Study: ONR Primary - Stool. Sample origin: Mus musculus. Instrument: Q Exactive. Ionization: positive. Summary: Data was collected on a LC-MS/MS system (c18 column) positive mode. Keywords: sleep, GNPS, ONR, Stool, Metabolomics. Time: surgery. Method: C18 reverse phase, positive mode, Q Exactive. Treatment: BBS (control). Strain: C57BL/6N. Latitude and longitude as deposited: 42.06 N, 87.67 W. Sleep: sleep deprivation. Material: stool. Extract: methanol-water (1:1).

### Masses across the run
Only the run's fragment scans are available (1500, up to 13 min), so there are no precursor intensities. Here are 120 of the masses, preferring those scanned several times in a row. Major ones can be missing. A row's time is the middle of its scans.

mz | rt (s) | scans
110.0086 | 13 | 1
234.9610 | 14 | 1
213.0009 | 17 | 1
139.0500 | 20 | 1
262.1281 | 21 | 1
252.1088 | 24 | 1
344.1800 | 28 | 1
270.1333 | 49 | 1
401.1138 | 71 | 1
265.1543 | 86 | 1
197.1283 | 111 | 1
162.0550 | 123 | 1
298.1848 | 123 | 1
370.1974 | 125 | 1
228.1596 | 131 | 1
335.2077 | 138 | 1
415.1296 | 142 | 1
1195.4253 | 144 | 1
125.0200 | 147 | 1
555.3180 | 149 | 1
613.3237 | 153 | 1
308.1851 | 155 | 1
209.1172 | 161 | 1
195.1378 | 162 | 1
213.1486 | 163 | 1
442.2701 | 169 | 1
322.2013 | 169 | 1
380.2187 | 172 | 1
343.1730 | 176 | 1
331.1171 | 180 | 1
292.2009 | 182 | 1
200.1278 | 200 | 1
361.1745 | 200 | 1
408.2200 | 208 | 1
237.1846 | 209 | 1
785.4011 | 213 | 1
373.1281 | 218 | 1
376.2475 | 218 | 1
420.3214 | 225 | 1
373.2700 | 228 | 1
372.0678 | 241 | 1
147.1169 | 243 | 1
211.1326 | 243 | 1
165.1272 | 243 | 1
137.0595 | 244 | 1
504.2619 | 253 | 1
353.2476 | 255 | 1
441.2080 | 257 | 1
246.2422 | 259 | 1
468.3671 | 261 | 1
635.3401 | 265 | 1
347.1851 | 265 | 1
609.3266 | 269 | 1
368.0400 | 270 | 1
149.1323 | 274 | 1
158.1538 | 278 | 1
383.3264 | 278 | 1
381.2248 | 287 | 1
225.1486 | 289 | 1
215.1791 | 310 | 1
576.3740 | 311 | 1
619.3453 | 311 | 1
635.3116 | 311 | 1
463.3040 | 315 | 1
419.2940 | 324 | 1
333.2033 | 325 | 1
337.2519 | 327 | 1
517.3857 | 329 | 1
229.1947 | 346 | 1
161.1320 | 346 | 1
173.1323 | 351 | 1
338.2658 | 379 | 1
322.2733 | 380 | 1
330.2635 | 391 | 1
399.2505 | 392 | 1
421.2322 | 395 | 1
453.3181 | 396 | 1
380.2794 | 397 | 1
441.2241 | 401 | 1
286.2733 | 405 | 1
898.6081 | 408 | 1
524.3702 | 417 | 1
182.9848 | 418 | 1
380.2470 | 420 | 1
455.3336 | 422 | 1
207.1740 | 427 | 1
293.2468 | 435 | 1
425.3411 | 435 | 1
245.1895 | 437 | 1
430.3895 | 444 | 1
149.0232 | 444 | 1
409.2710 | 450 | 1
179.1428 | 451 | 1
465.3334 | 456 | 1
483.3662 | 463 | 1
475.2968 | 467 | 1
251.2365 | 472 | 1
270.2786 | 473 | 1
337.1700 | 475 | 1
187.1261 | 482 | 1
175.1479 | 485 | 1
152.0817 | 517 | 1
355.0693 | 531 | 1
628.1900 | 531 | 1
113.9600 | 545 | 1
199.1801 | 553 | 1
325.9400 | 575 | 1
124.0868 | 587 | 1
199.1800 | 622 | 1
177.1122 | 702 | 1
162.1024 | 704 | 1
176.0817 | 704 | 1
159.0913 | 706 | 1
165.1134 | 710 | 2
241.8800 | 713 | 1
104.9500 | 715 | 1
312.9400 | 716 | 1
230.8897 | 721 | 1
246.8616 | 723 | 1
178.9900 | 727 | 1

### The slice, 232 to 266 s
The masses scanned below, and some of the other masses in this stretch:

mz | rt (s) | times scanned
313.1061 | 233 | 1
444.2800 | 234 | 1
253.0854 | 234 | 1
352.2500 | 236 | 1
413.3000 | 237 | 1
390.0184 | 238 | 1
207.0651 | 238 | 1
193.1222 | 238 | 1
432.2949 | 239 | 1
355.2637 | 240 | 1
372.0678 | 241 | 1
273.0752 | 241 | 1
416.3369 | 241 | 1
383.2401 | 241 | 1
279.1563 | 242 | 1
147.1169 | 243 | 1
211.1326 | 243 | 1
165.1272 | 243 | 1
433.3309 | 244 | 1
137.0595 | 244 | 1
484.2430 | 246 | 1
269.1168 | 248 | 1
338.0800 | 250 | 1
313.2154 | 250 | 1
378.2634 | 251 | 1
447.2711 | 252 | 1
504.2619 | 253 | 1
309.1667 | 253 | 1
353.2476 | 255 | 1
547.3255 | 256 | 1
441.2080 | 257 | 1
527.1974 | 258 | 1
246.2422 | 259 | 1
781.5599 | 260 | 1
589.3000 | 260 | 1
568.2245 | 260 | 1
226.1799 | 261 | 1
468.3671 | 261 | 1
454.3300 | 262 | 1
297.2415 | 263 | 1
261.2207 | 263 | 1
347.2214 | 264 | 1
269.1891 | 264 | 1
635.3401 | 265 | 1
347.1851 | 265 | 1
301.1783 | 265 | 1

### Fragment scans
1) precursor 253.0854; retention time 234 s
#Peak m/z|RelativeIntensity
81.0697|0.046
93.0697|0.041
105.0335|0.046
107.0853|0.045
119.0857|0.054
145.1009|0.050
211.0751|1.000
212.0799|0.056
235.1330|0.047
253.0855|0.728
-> Composition C16H13O3+; not identified further. (p = 0.99).
Assigned peaks: 105.0335 C7H5O+ loss of C9H8O2 | 211.0751 C14H11O2+ loss of C2H2O | 253.0855 C16H13O3+ (precursor)

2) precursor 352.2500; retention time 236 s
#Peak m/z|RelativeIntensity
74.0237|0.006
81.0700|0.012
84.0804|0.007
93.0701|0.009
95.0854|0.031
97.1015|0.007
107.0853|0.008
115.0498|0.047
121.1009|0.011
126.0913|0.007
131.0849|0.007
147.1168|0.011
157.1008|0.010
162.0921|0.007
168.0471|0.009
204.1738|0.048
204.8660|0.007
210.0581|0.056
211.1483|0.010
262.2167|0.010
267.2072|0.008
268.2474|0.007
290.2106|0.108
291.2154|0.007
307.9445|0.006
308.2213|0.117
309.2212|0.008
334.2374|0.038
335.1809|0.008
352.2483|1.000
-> Low-mass fragments fit 147.1168 C11H15+, 131.0849 C10H11+, 126.0913 C7H12NO+, 121.1009 C9H13+, 115.0498 C4H7N2O2+, 107.0853 C8H11+, 97.1015 C7H13+, 95.0854 C7H11+, 93.0701 C7H9+, 84.0804 C5H10N+, 81.0700 C6H9+, 74.0237 C2H4NO2+. Formula: undetermined. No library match.

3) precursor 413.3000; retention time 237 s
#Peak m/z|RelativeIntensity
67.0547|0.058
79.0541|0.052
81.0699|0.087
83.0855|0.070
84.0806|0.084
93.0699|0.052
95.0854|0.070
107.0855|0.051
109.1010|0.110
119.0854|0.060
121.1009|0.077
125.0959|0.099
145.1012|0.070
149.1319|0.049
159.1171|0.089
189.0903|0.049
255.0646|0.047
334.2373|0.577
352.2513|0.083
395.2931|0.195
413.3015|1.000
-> Best ion formula, uncertain: C22H41N2O5+. This scan alone may not settle the call. (p = 0.79).
Assigned peaks: 67.0547 C5H7+ | 79.0541 C6H7+ | 81.0699 C6H9+ | 83.0855 C6H11+ | 84.0806 C5H10N+ | 93.0699 C7H9+ | 95.0854 C7H11+ | 107.0855 C8H11+ | 109.1010 C8H13+ | 119.0854 C9H11+ | 121.1009 C9H13+ | 125.0959 C8H13O+ | 145.1012 C11H13+ | 149.1319 C11H17+ | 159.1171 C12H15+ | 189.0903 C12H13O2+ | 334.2373 C20H32NO3+ | 413.3015 C22H41N2O5+ (precursor)

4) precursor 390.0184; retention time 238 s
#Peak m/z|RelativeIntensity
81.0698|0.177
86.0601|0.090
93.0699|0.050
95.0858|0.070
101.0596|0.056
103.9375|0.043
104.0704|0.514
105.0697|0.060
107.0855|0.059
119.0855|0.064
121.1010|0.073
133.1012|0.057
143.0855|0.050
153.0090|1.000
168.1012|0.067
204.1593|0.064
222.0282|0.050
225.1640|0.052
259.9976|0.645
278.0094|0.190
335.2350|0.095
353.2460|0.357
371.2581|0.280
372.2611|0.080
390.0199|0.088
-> Ion C14H13N3NaO5S2+, likely [M+Na]+ of C14H13N3O5S2; structure open. (p = 0.95).
Candidates for C14H13N3O5S2 [M+Na]+, with the chance of each: 5'-hydroxymethyl-5'-desmethylmeloxicam, CN1C(C(=O)Nc2ncc(CO)s2)=C(O)c2ccccc2S1(=O)=O: 0.48 | Cc1cnc(N(O)C(=O)C2=C(O)c3ccccc3S(=O)(=O)N2C)s1: 0.07 | Cc1cnc(NOC(=O)C2=C(O)c3ccccc3S(=O)(=O)N2C)s1: 0.03 | none of these: 0.42
Assigned peaks: 81.0698 C6H9+ | 86.0601 C4H8NO+ | 93.0699 C7H9+ | 101.0596 C5H9O2+ | 105.0697 C8H9+ | 107.0855 C8H11+ | 119.0855 C9H11+ | 143.0855 C11H11+ | 153.0090 C4H6N2NaOS+ | 259.9976 C10H7NNaO4S+ loss of C4H6N2OS | 278.0094 C10H9NNaO5S+ loss of C4H4N2S | 390.0199 C14H13N3NaO5S2+ (precursor)

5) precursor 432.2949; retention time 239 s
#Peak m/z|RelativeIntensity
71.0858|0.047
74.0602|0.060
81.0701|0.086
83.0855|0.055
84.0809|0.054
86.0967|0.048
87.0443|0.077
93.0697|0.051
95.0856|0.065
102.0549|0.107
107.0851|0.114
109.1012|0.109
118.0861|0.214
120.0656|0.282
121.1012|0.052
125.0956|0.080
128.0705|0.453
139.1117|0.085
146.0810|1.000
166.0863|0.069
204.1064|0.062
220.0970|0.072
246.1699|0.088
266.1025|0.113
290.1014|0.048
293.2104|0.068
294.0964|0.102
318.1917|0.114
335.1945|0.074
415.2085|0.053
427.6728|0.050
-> Best ion formula, uncertain: C22H42NO7+. This scan alone may not settle the call. (p = 0.74).
Assigned peaks: 71.0858 C5H11+ | 74.0602 C3H8NO+ | 81.0701 C6H9+ | 83.0855 C6H11+ | 84.0809 C5H10N+ | 86.0967 C5H12N+ | 87.0443 C4H7O2+ | 93.0697 C7H9+ | 95.0856 C7H11+ | 102.0549 C4H8NO2+ | 107.0851 C8H11+ | 109.1012 C8H13+ | 118.0861 C5H12NO2+ | 120.0656 C4H10NO3+ | 121.1012 C9H13+ | 125.0956 C8H13O+ | 128.0705 C6H10NO2+ | 139.1117 C9H15O+ | 146.0810 C6H12NO3+ | 166.0863 C9H12NO2+ | 220.0970 C12H14NO3+ | 246.1699 C12H24NO4+ loss of C10H18O3 | 318.1917 C15H28NO6+ loss of C7H14O

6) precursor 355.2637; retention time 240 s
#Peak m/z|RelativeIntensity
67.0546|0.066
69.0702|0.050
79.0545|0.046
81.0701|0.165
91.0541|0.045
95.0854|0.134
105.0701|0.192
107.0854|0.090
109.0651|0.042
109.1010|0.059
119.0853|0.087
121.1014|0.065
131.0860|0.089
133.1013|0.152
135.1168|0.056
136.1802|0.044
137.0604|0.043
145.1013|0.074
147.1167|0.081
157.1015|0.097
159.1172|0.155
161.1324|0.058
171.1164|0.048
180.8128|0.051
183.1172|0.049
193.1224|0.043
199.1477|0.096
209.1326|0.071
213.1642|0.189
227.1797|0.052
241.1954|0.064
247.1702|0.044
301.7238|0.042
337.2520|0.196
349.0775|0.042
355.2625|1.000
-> Low-mass fragments fit 171.1164 C13H15+, 161.1324 C12H17+, 159.1172 C12H15+, 157.1015 C12H13+, 147.1167 C11H15+, 145.1013 C11H13+, 135.1168 C10H15+, 133.1013 C10H13+, 131.0860 C10H11+, 121.1014 C9H13+, 119.0853 C9H11+, 109.1010 C8H13+, 109.0651 C7H9O+, 107.0854 C8H11+, 105.0701 C8H9+, 95.0854 C7H11+, 91.0541 C7H7+, 81.0701 C6H9+, 79.0545 C6H7+, 69.0702 C5H9+, 67.0546 C5H7+. Possible markers: 91.0541 (benzyl or tropylium). Formula: undetermined. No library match.

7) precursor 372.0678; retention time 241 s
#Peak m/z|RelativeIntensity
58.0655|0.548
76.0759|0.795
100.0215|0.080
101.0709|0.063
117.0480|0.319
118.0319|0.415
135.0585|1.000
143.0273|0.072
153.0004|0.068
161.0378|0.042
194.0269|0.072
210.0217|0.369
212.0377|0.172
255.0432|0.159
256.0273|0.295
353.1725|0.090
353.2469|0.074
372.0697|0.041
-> Ion C14H18N3O5S2+, likely [M+H]+ of C14H17N3O5S2; structure open. (p = 0.80).
Candidates for C14H17N3O5S2 [M+H]+, with the chance of each: CC(O)CNC(=S)NC(=O)C1=C(O)c2ccccc2S(=O)(=O)N1C (in silico): 0.12 | none of these: 0.88
Assigned peaks: 58.0655 C3H8N+ | 76.0759 C3H10NO+ | 100.0215 C4H6NS+ | 101.0709 C4H9N2O+ | 117.0480 C4H9N2S+ | 118.0319 C4H8NOS+ | 135.0585 C4H11N2OS+ | 143.0273 C5H7N2OS+ | 153.0004 C7H5O2S+ | 194.0269 C9H8NO2S+ loss of C5H10N2O3S | 210.0217 C9H8NO3S+ loss of C5H10N2O2S | 212.0377 C9H10NO3S+ loss of C5H8N2O2S | 255.0432 C10H11N2O4S+ loss of C4H7NOS | 256.0273 C10H10NO5S+ loss of C4H8N2S | 372.0697 C14H18N3O5S2+ (precursor)

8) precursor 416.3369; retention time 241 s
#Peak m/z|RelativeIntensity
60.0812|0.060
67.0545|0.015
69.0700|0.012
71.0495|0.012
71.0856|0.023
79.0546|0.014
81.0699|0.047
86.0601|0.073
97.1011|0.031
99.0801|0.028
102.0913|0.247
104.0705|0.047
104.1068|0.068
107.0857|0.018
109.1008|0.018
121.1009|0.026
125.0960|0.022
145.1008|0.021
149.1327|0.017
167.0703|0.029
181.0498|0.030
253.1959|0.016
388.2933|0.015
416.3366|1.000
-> Best ion formula, uncertain: C23H46NO5+. (p = 0.85).
Assigned peaks: 60.0812 C3H10N+ | 67.0545 C5H7+ | 69.0700 C5H9+ | 71.0495 C4H7O+ | 71.0856 C5H11+ | 79.0546 C6H7+ | 81.0699 C6H9+ | 86.0601 C4H8NO+ | 97.1011 C7H13+ | 99.0801 C6H11O+ | 102.0913 C5H12NO+ | 104.0705 C4H10NO2+ | 104.1068 C5H14NO+ | 107.0857 C8H11+ | 109.1008 C8H13+ | 121.1009 C9H13+ | 125.0960 C8H13O+ | 145.1008 C11H13+ | 149.1327 C11H17+ | 167.0703 C9H11O3+ | 416.3366 C23H46NO5+ (precursor)

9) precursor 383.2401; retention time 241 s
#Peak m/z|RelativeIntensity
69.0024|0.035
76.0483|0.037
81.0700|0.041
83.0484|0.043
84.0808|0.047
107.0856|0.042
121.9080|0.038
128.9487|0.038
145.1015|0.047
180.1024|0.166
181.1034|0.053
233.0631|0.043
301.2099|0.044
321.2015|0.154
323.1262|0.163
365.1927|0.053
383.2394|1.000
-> Low-mass fragments fit 145.1015 C11H13+, 107.0856 C8H11+, 84.0808 C5H10N+, 81.0700 C6H9+. Possible markers: 84.0808 (lysine or pipecolate immonium). Formula: undetermined. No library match.

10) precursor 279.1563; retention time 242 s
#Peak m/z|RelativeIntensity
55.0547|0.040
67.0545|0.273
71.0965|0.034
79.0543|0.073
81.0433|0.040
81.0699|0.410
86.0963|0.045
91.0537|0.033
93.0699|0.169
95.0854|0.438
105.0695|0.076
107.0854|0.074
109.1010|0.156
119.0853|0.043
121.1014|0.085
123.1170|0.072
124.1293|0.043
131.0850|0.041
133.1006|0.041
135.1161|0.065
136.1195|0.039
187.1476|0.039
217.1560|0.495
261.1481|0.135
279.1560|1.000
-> Ion C14H24NaO4+, likely [M+Na]+ of C14H24O4; structure open. (p = 0.97).
Assigned peaks: 55.0547 C4H7+ | 67.0545 C5H7+ | 79.0543 C6H7+ | 81.0699 C6H9+ loss of C8H15NaO4 | 91.0537 C7H7+ | 93.0699 C7H9+ loss of C7H15NaO4 | 95.0854 C7H11+ loss of C7H13NaO4 | 105.0695 C8H9+ | 107.0854 C8H11+ loss of C6H13NaO4 | 109.1010 C8H13+ loss of C6H11NaO4 | 119.0853 C9H11+ | 121.1014 C9H13+ loss of C5H11NaO4 | 123.1170 C9H15+ loss of C5H9NaO4 | 131.0850 C10H11+ | 133.1006 C10H13+ | 135.1161 C10H15+ loss of C4H9NaO4 | 187.1476 C14H19+ | 217.1560 C13H22NaO+ loss of CH2O3 | 279.1560 C14H24NaO4+ (precursor)

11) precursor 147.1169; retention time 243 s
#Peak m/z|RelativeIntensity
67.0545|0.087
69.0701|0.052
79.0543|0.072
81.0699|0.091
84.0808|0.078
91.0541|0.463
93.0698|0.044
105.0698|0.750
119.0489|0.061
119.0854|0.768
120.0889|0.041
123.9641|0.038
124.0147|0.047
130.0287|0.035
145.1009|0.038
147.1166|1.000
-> Mass differences fit C2H4 to 119.0854, C3H6 to 105.0698, C4H8 to 91.0541. Low-mass fragments fit 119.0854 C9H11+, 105.0698 C8H9+, 93.0698 C7H9+, 91.0541 C7H7+, 81.0699 C6H9+, 79.0543 C6H7+, 69.0701 C5H9+, 67.0545 C5H7+. Possible markers: 91.0541 (benzyl or tropylium). Formula: undetermined. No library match.

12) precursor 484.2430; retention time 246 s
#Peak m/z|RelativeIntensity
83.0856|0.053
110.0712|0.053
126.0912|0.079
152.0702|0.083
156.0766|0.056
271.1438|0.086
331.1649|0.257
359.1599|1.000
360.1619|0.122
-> Composition C26H34N3O6+; not identified further. (p = 0.98).
Assigned peaks: 83.0856 C6H11+ | 110.0712 C5H8N3+ | 126.0912 C7H12NO+ | 152.0702 C8H10NO2+ | 156.0766 C6H10N3O2+ | 271.1438 C16H19N2O2+ | 331.1649 C18H23N2O4+ loss of C8H11NO2 | 359.1599 C19H23N2O5+ loss of C7H11NO

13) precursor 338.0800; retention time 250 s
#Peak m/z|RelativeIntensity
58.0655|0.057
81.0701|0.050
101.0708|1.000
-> Best ion formula, uncertain: C14H16N3O5S+. (p = 0.59). Class: Benzothiazines.
Candidates for C14H15N3O5S [M+H]+, with the chance of each: CC1=CN(NC(=O)C2=C(O)c3ccccc3S(=O)(=O)N2C)CO1: 0.39 | none of these: 0.61
Assigned peaks: 58.0655 C3H8N+ | 81.0701 C6H9+ | 101.0708 C4H9N2O+

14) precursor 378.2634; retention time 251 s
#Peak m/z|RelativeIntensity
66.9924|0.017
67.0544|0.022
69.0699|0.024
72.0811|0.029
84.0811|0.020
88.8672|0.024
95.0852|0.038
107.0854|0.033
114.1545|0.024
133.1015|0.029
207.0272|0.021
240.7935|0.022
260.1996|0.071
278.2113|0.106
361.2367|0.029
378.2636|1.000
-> Composition C22H36NO4+; not identified further. (p = 0.98).
Assigned peaks: 67.0544 C5H7+ | 69.0699 C5H9+ | 72.0811 C4H10N+ | 84.0811 C5H10N+ | 95.0852 C7H11+ | 107.0854 C8H11+ | 133.1015 C10H13+ | 260.1996 C17H26NO+ loss of C5H10O3 | 278.2113 C17H28NO2+ loss of C5H8O2 | 361.2367 C22H33O4+ loss of NH3 | 378.2636 C22H36NO4+ (precursor)

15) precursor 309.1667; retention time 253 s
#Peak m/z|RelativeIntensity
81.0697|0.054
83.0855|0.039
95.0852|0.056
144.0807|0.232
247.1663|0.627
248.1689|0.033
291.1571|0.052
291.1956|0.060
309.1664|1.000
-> Ion C15H26NaO5+, likely [M+Na]+ of C15H26O5; structure open. (p = 0.93).
Assigned peaks: 81.0697 C6H9+ | 83.0855 C6H11+ | 95.0852 C7H11+ | 247.1663 C14H24NaO2+ loss of CH2O3 | 291.1571 C15H24NaO4+ loss of H2O | 309.1664 C15H26NaO5+ (precursor)

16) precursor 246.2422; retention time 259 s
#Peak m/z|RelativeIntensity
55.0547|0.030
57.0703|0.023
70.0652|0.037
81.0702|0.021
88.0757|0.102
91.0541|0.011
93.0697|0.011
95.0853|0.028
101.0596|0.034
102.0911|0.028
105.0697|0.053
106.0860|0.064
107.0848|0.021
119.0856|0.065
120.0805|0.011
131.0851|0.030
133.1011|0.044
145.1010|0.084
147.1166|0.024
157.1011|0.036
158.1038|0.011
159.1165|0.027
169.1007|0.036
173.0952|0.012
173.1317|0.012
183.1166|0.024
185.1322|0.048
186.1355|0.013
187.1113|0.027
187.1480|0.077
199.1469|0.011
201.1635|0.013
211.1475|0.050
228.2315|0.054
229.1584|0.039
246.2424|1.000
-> Best ion formula, uncertain: C14H32NO2+.

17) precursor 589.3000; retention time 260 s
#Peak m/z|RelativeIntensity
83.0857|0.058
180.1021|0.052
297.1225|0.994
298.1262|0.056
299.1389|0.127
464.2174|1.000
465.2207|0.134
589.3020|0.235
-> Ion C33H41N4O6+, likely [M+H]+ of C33H40N4O6; structure open. (p = 0.95).
Candidates for C33H40N4O6 [M+H]+, with the chance of each: CCC1=C(C)C(C=c2[nH]c(=Cc3[nH]c(CC4NC(=O)C(C)=C4CC)c(C)c3CCC(=O)O)c(CCC(=O)O)c2C)=NC1=O: 0.43 | none of these: 0.57
Assigned peaks: 83.0857 C6H11+ | 180.1021 C10H14NO2+ | 297.1225 C17H17N2O3+ | 299.1389 C17H19N2O3+ | 464.2174 C26H30N3O5+ loss of C7H11NO | 589.3020 C33H41N4O6+ (precursor)

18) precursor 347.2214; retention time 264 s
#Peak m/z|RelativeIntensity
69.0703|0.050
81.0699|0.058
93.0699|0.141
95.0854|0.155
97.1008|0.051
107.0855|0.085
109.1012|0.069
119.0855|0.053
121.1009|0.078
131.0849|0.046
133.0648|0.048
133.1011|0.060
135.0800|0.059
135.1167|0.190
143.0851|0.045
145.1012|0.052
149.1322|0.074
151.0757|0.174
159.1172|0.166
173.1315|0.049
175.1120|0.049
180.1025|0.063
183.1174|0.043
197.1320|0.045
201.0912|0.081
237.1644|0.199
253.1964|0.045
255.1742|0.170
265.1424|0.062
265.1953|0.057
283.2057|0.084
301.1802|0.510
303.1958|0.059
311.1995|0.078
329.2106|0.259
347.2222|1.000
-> Composition C21H31O4+; not identified further. (p = 1.00).
Assigned peaks: 69.0703 C5H9+ | 81.0699 C6H9+ | 93.0699 C7H9+ | 95.0854 C7H11+ | 97.1008 C7H13+ | 107.0855 C8H11+ | 109.1012 C8H13+ | 119.0855 C9H11+ | 121.1009 C9H13+ | 131.0849 C10H11+ | 133.0648 C9H9O+ | 133.1011 C10H13+ | 135.0800 C9H11O+ | 135.1167 C10H15+ | 143.0851 C11H11+ | 145.1012 C11H13+ | 149.1322 C11H17+ loss of C10H14O4 | 151.0757 C9H11O2+ loss of C12H20O2 | 159.1172 C12H15+ loss of C9H16O4 | 173.1315 C13H17+ loss of C8H14O4 | 175.1120 C12H15O+ loss of C9H16O3 | 183.1174 C14H15+ loss of C7H16O4 | 197.1320 C15H17+ loss of C6H14O4 | 201.0912 C13H13O2+ loss of C8H18O2 | 237.1644 C18H21+ | 255.1742 C18H23O+ loss of C3H8O3 | 265.1424 C15H21O4+ loss of C6H10 | 265.1953 C20H25+ | 283.2057 C20H27O+ loss of CH2O2 + H2O | 301.1802 C19H25O3+ loss of C2H6O | 303.1958 C19H27O3+ loss of C2H4O | 311.1995 C21H27O2+ loss of 2 H2O | 329.2106 C21H29O3+ loss of H2O | 347.2222 C21H31O4+ (precursor)

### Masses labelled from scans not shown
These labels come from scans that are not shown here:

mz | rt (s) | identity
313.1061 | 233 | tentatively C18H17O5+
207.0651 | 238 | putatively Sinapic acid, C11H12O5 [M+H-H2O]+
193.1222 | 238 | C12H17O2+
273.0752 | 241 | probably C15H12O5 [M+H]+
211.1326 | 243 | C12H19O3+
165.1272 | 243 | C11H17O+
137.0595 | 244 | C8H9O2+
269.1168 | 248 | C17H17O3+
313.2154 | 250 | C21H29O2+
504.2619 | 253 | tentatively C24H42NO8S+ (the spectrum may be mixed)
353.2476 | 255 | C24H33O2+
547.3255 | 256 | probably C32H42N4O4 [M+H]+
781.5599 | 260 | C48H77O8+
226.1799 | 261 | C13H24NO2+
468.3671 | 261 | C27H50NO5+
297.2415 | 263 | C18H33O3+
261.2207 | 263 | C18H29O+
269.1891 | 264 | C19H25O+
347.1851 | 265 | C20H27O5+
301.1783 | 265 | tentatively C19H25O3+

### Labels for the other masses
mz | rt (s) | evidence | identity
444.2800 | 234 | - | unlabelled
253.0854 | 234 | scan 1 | C16H13O3+
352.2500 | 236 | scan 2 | unlabelled
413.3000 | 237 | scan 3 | tentatively C22H41N2O5+
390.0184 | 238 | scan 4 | probably C14H13N3O5S2 [M+Na]+
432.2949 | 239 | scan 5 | tentatively C22H42NO7+
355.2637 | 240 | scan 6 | unlabelled
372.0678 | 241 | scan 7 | probably C14H17N3O5S2 [M+H]+
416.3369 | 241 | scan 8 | tentatively C23H46NO5+
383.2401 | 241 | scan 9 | unlabelled
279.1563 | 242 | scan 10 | probably C14H24O4 [M+Na]+
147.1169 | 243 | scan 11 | unlabelled
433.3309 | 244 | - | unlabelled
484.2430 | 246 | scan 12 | C26H34N3O6+
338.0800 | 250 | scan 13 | tentatively C14H16N3O5S+
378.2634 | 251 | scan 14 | C22H36NO4+
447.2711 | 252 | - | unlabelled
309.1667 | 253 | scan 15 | probably C15H26O5 [M+Na]+
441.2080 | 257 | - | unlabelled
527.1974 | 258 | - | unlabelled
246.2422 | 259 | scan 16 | tentatively C14H32NO2+
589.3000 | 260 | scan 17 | probably C33H40N4O6 [M+H]+
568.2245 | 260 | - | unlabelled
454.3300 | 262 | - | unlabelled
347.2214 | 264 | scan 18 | C21H31O4+
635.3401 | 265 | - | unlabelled